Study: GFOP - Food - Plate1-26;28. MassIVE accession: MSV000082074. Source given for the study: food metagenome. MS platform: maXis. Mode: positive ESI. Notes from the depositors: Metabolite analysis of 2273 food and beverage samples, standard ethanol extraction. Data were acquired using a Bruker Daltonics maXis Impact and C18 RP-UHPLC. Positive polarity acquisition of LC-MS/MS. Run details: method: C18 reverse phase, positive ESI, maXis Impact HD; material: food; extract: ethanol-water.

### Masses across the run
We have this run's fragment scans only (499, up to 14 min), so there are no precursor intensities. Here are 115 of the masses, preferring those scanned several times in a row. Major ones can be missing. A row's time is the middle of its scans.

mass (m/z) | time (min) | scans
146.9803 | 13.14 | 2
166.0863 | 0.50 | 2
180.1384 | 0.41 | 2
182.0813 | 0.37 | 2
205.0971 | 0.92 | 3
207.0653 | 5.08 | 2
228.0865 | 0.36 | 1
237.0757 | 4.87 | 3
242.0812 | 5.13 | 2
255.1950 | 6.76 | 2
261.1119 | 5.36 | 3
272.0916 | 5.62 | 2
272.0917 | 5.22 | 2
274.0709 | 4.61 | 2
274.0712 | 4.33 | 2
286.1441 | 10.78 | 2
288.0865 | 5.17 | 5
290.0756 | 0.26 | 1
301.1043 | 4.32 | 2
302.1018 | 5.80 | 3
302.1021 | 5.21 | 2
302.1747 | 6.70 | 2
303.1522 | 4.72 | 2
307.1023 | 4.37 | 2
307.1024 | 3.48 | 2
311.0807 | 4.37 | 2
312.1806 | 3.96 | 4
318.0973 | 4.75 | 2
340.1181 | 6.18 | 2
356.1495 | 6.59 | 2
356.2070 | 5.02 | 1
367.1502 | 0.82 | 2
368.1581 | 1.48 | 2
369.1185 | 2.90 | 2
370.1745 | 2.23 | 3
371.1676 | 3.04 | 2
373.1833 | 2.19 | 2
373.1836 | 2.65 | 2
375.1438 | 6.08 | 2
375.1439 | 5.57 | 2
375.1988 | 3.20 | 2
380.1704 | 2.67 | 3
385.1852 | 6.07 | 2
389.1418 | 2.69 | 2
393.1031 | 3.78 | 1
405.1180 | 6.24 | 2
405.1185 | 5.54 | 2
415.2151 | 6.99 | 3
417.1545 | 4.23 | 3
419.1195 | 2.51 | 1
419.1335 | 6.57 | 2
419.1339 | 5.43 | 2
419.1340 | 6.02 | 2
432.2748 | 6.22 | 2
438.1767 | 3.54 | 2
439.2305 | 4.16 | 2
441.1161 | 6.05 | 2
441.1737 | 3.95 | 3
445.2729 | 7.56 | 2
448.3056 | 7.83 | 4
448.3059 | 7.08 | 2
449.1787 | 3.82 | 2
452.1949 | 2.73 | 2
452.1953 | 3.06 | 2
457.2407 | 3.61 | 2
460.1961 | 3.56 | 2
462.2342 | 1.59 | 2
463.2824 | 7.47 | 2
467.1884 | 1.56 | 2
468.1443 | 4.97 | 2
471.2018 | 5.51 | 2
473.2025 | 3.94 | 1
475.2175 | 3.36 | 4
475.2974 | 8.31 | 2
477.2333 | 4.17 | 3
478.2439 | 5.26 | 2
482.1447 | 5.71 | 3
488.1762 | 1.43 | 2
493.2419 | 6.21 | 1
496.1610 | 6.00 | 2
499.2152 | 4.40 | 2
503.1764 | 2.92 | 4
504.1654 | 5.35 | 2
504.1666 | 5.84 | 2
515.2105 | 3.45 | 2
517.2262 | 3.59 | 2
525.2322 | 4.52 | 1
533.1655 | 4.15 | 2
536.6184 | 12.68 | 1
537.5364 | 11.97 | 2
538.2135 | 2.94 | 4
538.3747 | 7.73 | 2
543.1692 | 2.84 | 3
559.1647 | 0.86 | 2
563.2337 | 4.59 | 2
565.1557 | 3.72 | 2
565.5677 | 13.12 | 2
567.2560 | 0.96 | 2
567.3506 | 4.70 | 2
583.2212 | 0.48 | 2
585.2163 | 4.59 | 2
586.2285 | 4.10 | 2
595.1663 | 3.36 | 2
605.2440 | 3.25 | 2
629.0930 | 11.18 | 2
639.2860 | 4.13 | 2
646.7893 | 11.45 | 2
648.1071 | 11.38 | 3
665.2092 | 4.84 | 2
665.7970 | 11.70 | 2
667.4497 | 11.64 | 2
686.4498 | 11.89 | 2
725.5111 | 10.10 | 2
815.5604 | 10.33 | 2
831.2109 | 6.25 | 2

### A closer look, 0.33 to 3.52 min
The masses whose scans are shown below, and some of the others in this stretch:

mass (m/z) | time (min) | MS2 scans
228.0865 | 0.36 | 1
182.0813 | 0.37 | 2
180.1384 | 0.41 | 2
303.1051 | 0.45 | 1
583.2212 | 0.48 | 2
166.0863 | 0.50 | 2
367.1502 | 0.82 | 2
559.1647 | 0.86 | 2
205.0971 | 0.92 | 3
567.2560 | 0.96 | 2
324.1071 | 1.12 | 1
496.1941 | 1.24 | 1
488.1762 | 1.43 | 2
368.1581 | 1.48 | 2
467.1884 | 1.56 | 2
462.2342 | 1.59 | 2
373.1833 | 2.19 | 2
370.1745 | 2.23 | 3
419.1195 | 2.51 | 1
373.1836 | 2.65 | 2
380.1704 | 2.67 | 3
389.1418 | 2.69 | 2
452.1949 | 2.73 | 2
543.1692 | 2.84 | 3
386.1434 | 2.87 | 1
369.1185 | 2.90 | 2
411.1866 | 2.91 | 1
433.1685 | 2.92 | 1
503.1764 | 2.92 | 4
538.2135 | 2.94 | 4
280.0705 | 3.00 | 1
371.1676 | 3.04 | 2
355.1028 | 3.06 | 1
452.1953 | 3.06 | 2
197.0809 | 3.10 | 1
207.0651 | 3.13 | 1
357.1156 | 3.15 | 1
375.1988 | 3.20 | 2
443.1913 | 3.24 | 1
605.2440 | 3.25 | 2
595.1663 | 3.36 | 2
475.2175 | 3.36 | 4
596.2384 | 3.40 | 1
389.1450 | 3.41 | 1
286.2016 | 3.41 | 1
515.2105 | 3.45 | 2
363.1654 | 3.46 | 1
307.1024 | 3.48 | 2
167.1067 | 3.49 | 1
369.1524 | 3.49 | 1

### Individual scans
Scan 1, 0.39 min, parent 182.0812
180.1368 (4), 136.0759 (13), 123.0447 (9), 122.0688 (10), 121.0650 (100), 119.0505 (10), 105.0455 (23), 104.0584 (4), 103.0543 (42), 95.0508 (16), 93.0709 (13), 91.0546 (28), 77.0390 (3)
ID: Ion C9H12NO3+, likely [M+H]+ of C9H11NO3; structure open.
Peaks: 91.0546 = C7H7+ (C2H5NO3 lost); 93.0709 = C7H9+ (C2H3NO3 lost); 103.0543 = C8H7+ (CH5NO3 lost); 121.0650 = C8H9O+ (CH3NO2 lost); 123.0447 = C7H7O2+ (C2H5NO lost); 136.0759 = C8H10NO+ (CH2O2 lost)
Possible structures for C9H11NO3 [M+H]+ (probability): 2-(4-hydroxyphenyl)ethyl carbamate, NC(=O)OCCc1ccc(O)cc1 34%; Styramate, NC(=O)OCC(O)c1ccccc1 15%; 2-(4-hydroxyphenyl)ethylcarbamic acid, O=C(O)NCCc1ccc(O)cc1 3%; not listed 48%

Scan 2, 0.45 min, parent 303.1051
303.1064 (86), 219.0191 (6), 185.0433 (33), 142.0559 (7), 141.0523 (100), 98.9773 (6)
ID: Ion C11H20NaO8+, likely [M+Na]+ of C11H20O8; structure open. Another ion of the same compound would help confirm this.
Peaks: 141.0523 = C5H10NaO3+ (C6H10O5 lost); 303.1064 = C11H20NaO8+ (precursor)

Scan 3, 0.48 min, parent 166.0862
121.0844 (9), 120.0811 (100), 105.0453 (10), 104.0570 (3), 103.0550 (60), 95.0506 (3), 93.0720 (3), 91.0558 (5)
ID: [M+H]+ of Phenylalanine (C9H11NO2); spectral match. NC(Cc1ccccc1)C(=O)O. Class: Carboxylic acids and derivatives.
Peaks: 103.0550 = C8H7+ (CH5NO2 lost); 120.0811 = C8H10N+ phenylalanine immonium

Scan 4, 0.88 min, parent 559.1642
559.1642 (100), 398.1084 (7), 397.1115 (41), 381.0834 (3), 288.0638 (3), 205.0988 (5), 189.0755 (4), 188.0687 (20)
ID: Formula candidates: C18H32N4O14P+, score 0.10. Precursor loses C6H10O5 to 397.1115.

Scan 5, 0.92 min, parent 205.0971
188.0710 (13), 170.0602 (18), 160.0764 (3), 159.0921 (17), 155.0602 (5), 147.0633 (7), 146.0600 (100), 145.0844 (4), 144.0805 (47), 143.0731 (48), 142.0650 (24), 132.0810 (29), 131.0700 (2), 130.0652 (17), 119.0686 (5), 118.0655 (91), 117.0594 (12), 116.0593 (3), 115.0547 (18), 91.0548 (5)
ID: Tryptophan, C11H12N2O2, [M+H]+, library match (level 2). SMILES NC(Cc1c[nH]c2ccccc12)C(=O)O. (Organoheterocyclic compounds > Indoles and derivatives).
Peaks: 91.0548 = C7H7+ (C4H6N2O2 lost); 115.0547 = C9H7+ (C2H6N2O2 lost); 118.0655 = C8H8N+ (*c1c[nH]c2ccccc12); 130.0652 = C9H8N+ indolylmethyl (quinolinium); 132.0810 = C9H10N+ (*Cc1c[nH]c2ccccc12); 142.0650 = C10H8N+ (CH5NO2 lost); 143.0731 = C10H9N+•; 144.0805 = C10H10N+ (CH3NO2 lost); 146.0600 = C9H8NO+ (C2H5NO lost); 159.0921 = C10H11N2+ tryptophan immonium; 170.0602 = C11H8NO+ (H2O + NH3 lost); 188.0710 = C11H10NO2+ (NH3 lost)

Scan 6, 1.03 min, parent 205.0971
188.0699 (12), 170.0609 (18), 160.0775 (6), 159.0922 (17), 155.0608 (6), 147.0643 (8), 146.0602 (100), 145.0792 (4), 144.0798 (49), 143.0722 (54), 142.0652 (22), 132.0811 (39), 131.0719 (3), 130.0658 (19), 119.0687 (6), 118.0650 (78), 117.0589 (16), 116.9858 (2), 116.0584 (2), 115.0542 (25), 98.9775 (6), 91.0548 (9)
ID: C11H12N2O2, seen as [M+H]+. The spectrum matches Tryptophan, NC(Cc1c[nH]c2ccccc12)C(=O)O (MSI level 2). Regioisomers cannot be ruled out by MS2. Compound class: Indoles and derivatives.
Peaks: 91.0548 = C7H7+ (C4H6N2O2 lost); 115.0542 = C9H7+ (C2H6N2O2 lost); 118.0650 = C8H8N+ (*c1c[nH]c2ccccc12); 130.0658 = C9H8N+ indolylmethyl (quinolinium); 132.0811 = C9H10N+ (*Cc1c[nH]c2ccccc12); 142.0652 = C10H8N+ (CH5NO2 lost); 143.0722 = C10H9N+•; 146.0602 = C9H8NO+ (C2H5NO lost); 159.0922 = C10H11N2+ tryptophan immonium; 170.0609 = C11H8NO+ (H2O + NH3 lost); 188.0699 = C11H10NO2+ (NH3 lost)

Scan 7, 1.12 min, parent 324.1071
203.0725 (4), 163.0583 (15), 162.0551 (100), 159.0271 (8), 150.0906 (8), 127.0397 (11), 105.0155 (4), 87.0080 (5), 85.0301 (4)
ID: Precursor loses C6H10O5 to 162.0551. Fragments with one fitting formula: 127.0397 C6H7O3+.

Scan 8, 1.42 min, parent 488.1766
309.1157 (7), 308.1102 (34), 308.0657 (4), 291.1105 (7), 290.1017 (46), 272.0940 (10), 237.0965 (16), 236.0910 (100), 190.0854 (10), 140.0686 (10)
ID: Ion C21H30NO12+, likely [M+H]+ of C21H29NO12; structure open.
Peaks: 190.0854 = C11H12NO2+; 236.0910 = C12H14NO4+; 290.1017 = C15H16NO5+ (C6H14O7 lost)

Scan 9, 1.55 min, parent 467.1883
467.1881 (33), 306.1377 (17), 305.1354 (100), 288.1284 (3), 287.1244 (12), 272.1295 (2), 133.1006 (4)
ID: Ion C21H32NaO10+, likely [M+Na]+ of C21H32O10; structure open.
Peaks: 133.1006 = C10H13+; 287.1244 = C15H20NaO4+ (C6H12O6 lost); 305.1354 = C15H22NaO5+ (C6H10O5 lost); 467.1881 = C21H32NaO10+ (precursor)

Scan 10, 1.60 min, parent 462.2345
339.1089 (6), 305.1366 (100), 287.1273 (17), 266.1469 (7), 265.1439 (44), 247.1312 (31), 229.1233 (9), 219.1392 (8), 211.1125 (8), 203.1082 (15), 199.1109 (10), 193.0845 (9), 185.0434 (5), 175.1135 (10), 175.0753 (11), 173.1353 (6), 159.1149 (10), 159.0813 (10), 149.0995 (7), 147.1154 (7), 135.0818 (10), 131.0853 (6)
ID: Elutes with scan 9, and together they fit one molecule, C21H32O10, as [M+Na]+ there and [M+NH4]+ here. So this ion is probably C21H36NO10+.

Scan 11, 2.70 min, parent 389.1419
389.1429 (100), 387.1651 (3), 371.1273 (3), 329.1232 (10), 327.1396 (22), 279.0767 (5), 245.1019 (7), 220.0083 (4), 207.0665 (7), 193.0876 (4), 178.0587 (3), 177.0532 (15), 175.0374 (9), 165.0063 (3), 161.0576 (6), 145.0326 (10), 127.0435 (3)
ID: The ion is C15H26NaO10+. This scan alone may not settle the call.

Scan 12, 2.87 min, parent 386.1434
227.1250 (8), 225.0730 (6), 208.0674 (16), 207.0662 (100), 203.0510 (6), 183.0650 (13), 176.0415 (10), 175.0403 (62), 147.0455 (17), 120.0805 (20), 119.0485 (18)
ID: Precursor loses C8H13NO5 to 183.0650. Fragments with one fitting formula: 120.0805 C8H10N+.

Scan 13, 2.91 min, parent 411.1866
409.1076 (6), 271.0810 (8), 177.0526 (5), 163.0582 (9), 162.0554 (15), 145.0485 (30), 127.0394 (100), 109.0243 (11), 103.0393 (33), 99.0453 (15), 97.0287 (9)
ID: Fragments with one fitting formula: 127.0394 C6H7O3+, 103.0393 C4H7O3+, 97.0287 C5H5O2+.

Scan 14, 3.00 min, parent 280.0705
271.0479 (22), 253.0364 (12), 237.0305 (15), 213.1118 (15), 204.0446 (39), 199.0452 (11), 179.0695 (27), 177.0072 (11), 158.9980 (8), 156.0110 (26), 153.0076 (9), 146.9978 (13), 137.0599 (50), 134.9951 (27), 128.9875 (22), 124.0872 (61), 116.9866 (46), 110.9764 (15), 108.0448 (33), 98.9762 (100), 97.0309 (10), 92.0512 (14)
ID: Fragments with one fitting formula: 124.0872 C6H10N3+, 108.0448 C6H6NO+.

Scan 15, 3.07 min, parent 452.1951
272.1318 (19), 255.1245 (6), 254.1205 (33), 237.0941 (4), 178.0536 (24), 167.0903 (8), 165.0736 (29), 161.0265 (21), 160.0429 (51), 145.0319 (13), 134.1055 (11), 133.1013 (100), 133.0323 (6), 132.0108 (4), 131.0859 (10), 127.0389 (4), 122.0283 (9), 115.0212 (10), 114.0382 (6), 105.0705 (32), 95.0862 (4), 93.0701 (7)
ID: Best ion formula, uncertain: C19H34NO9S+.
Peaks: 93.0701 = C7H9+; 95.0862 = C7H11+; 105.0705 = C8H9+; 114.0382 = C5H8NS+; 115.0212 = C5H7OS+; 131.0859 = C10H11+; 132.0108 = C4H6NO2S+; 133.0323 = C5H9O2S+; 133.1013 = C10H13+; 145.0319 = C6H9O2S+; 160.0429 = C6H10NO2S+; 161.0265 = C6H9O3S+; 165.0736 = C10H13S+; 178.0536 = C6H12NO3S+; 254.1205 = C13H20NO2S+ (C6H14O7 lost); 272.1318 = C13H22NO3S+ (C6H12O6 lost)

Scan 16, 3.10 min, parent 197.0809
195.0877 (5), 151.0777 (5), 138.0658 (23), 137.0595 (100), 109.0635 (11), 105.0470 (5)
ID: Ion C10H13O4+, likely [M+H]+ of C10H12O4; structure open. Likely class: Benzene and substituted derivatives. This scan alone may not settle the call.
Peaks: 137.0595 = C8H9O2+ (C2H4O2 lost)
Possible structures for C10H12O4 [M+H]+ (probability): 2,3-dihydroxypropyl benzoate, O=C(OCC(O)CO)c1ccccc1 27%; 1,3-dihydroxypropan-2-yl benzoate, O=C(OC(CO)CO)c1ccccc1 4%; not listed 69%

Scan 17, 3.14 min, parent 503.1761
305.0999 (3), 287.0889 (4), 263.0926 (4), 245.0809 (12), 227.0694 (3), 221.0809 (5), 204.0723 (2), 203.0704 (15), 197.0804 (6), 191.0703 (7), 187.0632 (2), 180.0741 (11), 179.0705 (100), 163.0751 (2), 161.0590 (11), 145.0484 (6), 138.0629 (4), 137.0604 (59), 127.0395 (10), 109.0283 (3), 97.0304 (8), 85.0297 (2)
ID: Best ion formula, uncertain: C22H31O13+.
Peaks: 127.0395 = C6H7O3+; 137.0604 = C8H9O2+; 161.0590 = C10H9O2+; 179.0705 = C10H11O3+; 191.0703 = C11H11O3+; 197.0804 = C10H13O4+; 203.0704 = C12H11O3+; 221.0809 = C12H13O4+; 245.0809 = C14H13O4+

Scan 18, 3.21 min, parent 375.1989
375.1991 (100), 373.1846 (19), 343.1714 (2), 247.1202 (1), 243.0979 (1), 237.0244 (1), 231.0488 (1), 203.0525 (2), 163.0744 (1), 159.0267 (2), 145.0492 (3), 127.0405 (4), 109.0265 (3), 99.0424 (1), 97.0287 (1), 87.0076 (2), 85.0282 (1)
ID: Formula candidates: C16H32NaO8+, score 0.40. Fragments with one fitting formula: 97.0287 C5H5O2+, 87.0076 C3H3O3+, 85.0282 C4H5O2+.

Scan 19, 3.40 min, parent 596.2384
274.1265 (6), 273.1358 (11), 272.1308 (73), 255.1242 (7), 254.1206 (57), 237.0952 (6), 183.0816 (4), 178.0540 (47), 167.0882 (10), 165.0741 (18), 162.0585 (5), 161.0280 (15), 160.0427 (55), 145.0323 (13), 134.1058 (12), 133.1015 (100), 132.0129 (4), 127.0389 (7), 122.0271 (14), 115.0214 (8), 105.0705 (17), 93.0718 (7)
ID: Fragments with one fitting formula: 133.1015 C10H13+, 127.0389 C6H7O3+, 105.0705 C8H9+.

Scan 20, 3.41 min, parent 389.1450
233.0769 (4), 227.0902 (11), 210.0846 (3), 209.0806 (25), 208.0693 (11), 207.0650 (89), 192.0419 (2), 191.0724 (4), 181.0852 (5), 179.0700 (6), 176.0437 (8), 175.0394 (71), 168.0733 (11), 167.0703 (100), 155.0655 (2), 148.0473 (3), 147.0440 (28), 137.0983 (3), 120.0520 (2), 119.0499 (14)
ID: Ion C17H25O10+, likely [M+H]+ of C17H24O10; structure open.
Peaks: 119.0499 = C8H7O+; 147.0440 = C9H7O2+; 167.0703 = C9H11O3+; 175.0394 = C10H7O3+; 179.0700 = C10H11O3+; 181.0852 = C10H13O3+; 207.0650 = C11H11O4+ (C6H14O6 lost); 209.0806 = C11H13O4+ (C6H12O6 lost)
Possible structures for C17H24O10 [M+H]+ (probability): COc1cc(C=CC(=O)OCC(O)C(O)C(O)C(O)CO)cc(OC)c1O 29%; not listed 71%

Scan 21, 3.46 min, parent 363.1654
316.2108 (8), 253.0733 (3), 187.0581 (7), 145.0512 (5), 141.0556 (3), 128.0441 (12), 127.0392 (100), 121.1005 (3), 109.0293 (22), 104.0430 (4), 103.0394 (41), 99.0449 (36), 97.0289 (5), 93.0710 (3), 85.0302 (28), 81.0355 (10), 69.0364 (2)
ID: The ion is C16H27O9+. This scan alone may not settle the call.
Peaks: 97.0289 = C5H5O2+; 99.0449 = C5H7O2+; 103.0394 = C4H7O3+; 109.0293 = C6H5O2+; 127.0392 = C6H7O3+

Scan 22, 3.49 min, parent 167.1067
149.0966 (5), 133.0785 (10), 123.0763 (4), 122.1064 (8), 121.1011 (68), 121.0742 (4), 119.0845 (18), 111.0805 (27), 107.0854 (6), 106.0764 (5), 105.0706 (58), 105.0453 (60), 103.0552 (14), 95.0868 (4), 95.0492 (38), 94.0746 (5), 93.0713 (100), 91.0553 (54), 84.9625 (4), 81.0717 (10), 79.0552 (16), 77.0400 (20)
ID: Precursor loses CH2O2 to 121.1011. Fragments with one fitting formula: 121.1011 C9H13+, 111.0805 C7H11O+, 107.0854 C8H11+, 95.0492 C6H7O+.

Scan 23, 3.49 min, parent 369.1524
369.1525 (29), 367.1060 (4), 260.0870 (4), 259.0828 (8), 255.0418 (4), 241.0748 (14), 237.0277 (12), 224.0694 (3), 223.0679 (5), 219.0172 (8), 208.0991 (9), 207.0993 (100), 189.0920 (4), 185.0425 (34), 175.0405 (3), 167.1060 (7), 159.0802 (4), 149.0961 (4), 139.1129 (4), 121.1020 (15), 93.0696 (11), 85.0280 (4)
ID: [M+Na]+ of C16H26O8; a weak lead is CC(=CCO)CCC=C(C)C(=O)OC1OC(CO)C(O)C(O)C1O or something close to it. Likely class: Prenol lipids.
Peaks: 85.0280 = C4H5O2+; 93.0696 = C7H9+; 121.1020 = C9H13+; 167.1060 = C10H15O2+; 185.0425 = C6H10NaO5+ (C10H16O3 lost); 207.0993 = C10H16NaO3+ (C6H10O5 lost); 369.1525 = C16H26NaO8+ (precursor)

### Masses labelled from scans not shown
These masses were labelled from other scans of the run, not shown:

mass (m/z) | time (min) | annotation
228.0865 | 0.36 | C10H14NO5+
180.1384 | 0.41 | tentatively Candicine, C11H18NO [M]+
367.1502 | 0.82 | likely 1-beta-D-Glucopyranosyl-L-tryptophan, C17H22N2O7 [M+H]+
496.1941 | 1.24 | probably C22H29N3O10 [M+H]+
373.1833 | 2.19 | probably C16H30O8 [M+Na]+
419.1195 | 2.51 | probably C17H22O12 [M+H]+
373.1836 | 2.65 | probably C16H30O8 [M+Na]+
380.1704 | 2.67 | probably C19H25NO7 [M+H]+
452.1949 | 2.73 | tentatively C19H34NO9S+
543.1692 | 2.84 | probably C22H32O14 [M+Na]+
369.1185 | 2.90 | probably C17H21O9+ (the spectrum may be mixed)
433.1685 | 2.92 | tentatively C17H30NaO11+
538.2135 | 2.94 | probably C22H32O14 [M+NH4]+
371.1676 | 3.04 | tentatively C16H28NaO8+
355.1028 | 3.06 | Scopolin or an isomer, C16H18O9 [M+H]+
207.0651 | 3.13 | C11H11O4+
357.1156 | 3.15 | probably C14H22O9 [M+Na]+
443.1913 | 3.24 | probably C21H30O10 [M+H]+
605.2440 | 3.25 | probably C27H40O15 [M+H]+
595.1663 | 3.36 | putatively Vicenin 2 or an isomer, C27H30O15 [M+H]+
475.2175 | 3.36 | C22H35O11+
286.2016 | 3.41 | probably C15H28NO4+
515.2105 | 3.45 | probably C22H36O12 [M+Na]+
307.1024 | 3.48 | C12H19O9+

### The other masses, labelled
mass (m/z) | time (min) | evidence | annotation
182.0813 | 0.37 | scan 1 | probably C9H11NO3 [M+H]+
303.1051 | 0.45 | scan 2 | probably C11H20O8 [M+Na]+
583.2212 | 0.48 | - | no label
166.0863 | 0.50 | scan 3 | putatively Phenylalanine, C9H11NO2 [M+H]+
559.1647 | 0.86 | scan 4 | no label
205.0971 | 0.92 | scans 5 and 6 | putatively Tryptophan, C11H12N2O2 [M+H]+
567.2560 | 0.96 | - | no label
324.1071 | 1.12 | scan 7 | no label
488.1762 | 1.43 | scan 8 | probably C21H29NO12 [M+H]+
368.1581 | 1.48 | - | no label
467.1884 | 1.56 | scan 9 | probably C21H32O10 [M+Na]+
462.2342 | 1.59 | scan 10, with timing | probably [M+NH4]+ of the molecule that gives 467.1884 (C21H32O10)
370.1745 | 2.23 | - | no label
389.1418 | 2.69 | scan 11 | probably C15H26NaO10+
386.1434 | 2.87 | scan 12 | no label
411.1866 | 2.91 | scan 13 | no label
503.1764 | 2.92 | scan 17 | tentatively C22H31O13+
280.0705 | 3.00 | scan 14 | no label
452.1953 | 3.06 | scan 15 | tentatively C19H34NO9S+
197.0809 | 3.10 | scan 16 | probably C10H12O4 [M+H]+
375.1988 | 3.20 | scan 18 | no label
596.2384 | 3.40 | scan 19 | no label
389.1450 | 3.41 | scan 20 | probably C17H24O10 [M+H]+
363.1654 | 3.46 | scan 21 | probably C16H27O9+
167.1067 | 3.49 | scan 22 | no label
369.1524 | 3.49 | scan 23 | tentatively CC(=CCO)CCC=C(C)C(=O)OC1OC(CO)C(O)C(O)C1O or an isomer, C16H26O8 [M+Na]+

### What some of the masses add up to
- At 1.56 min, 2 masses probably come from one molecule, C21H32O10: 467.1884 [M+Na]+ and 462.2342 [M+NH4]+.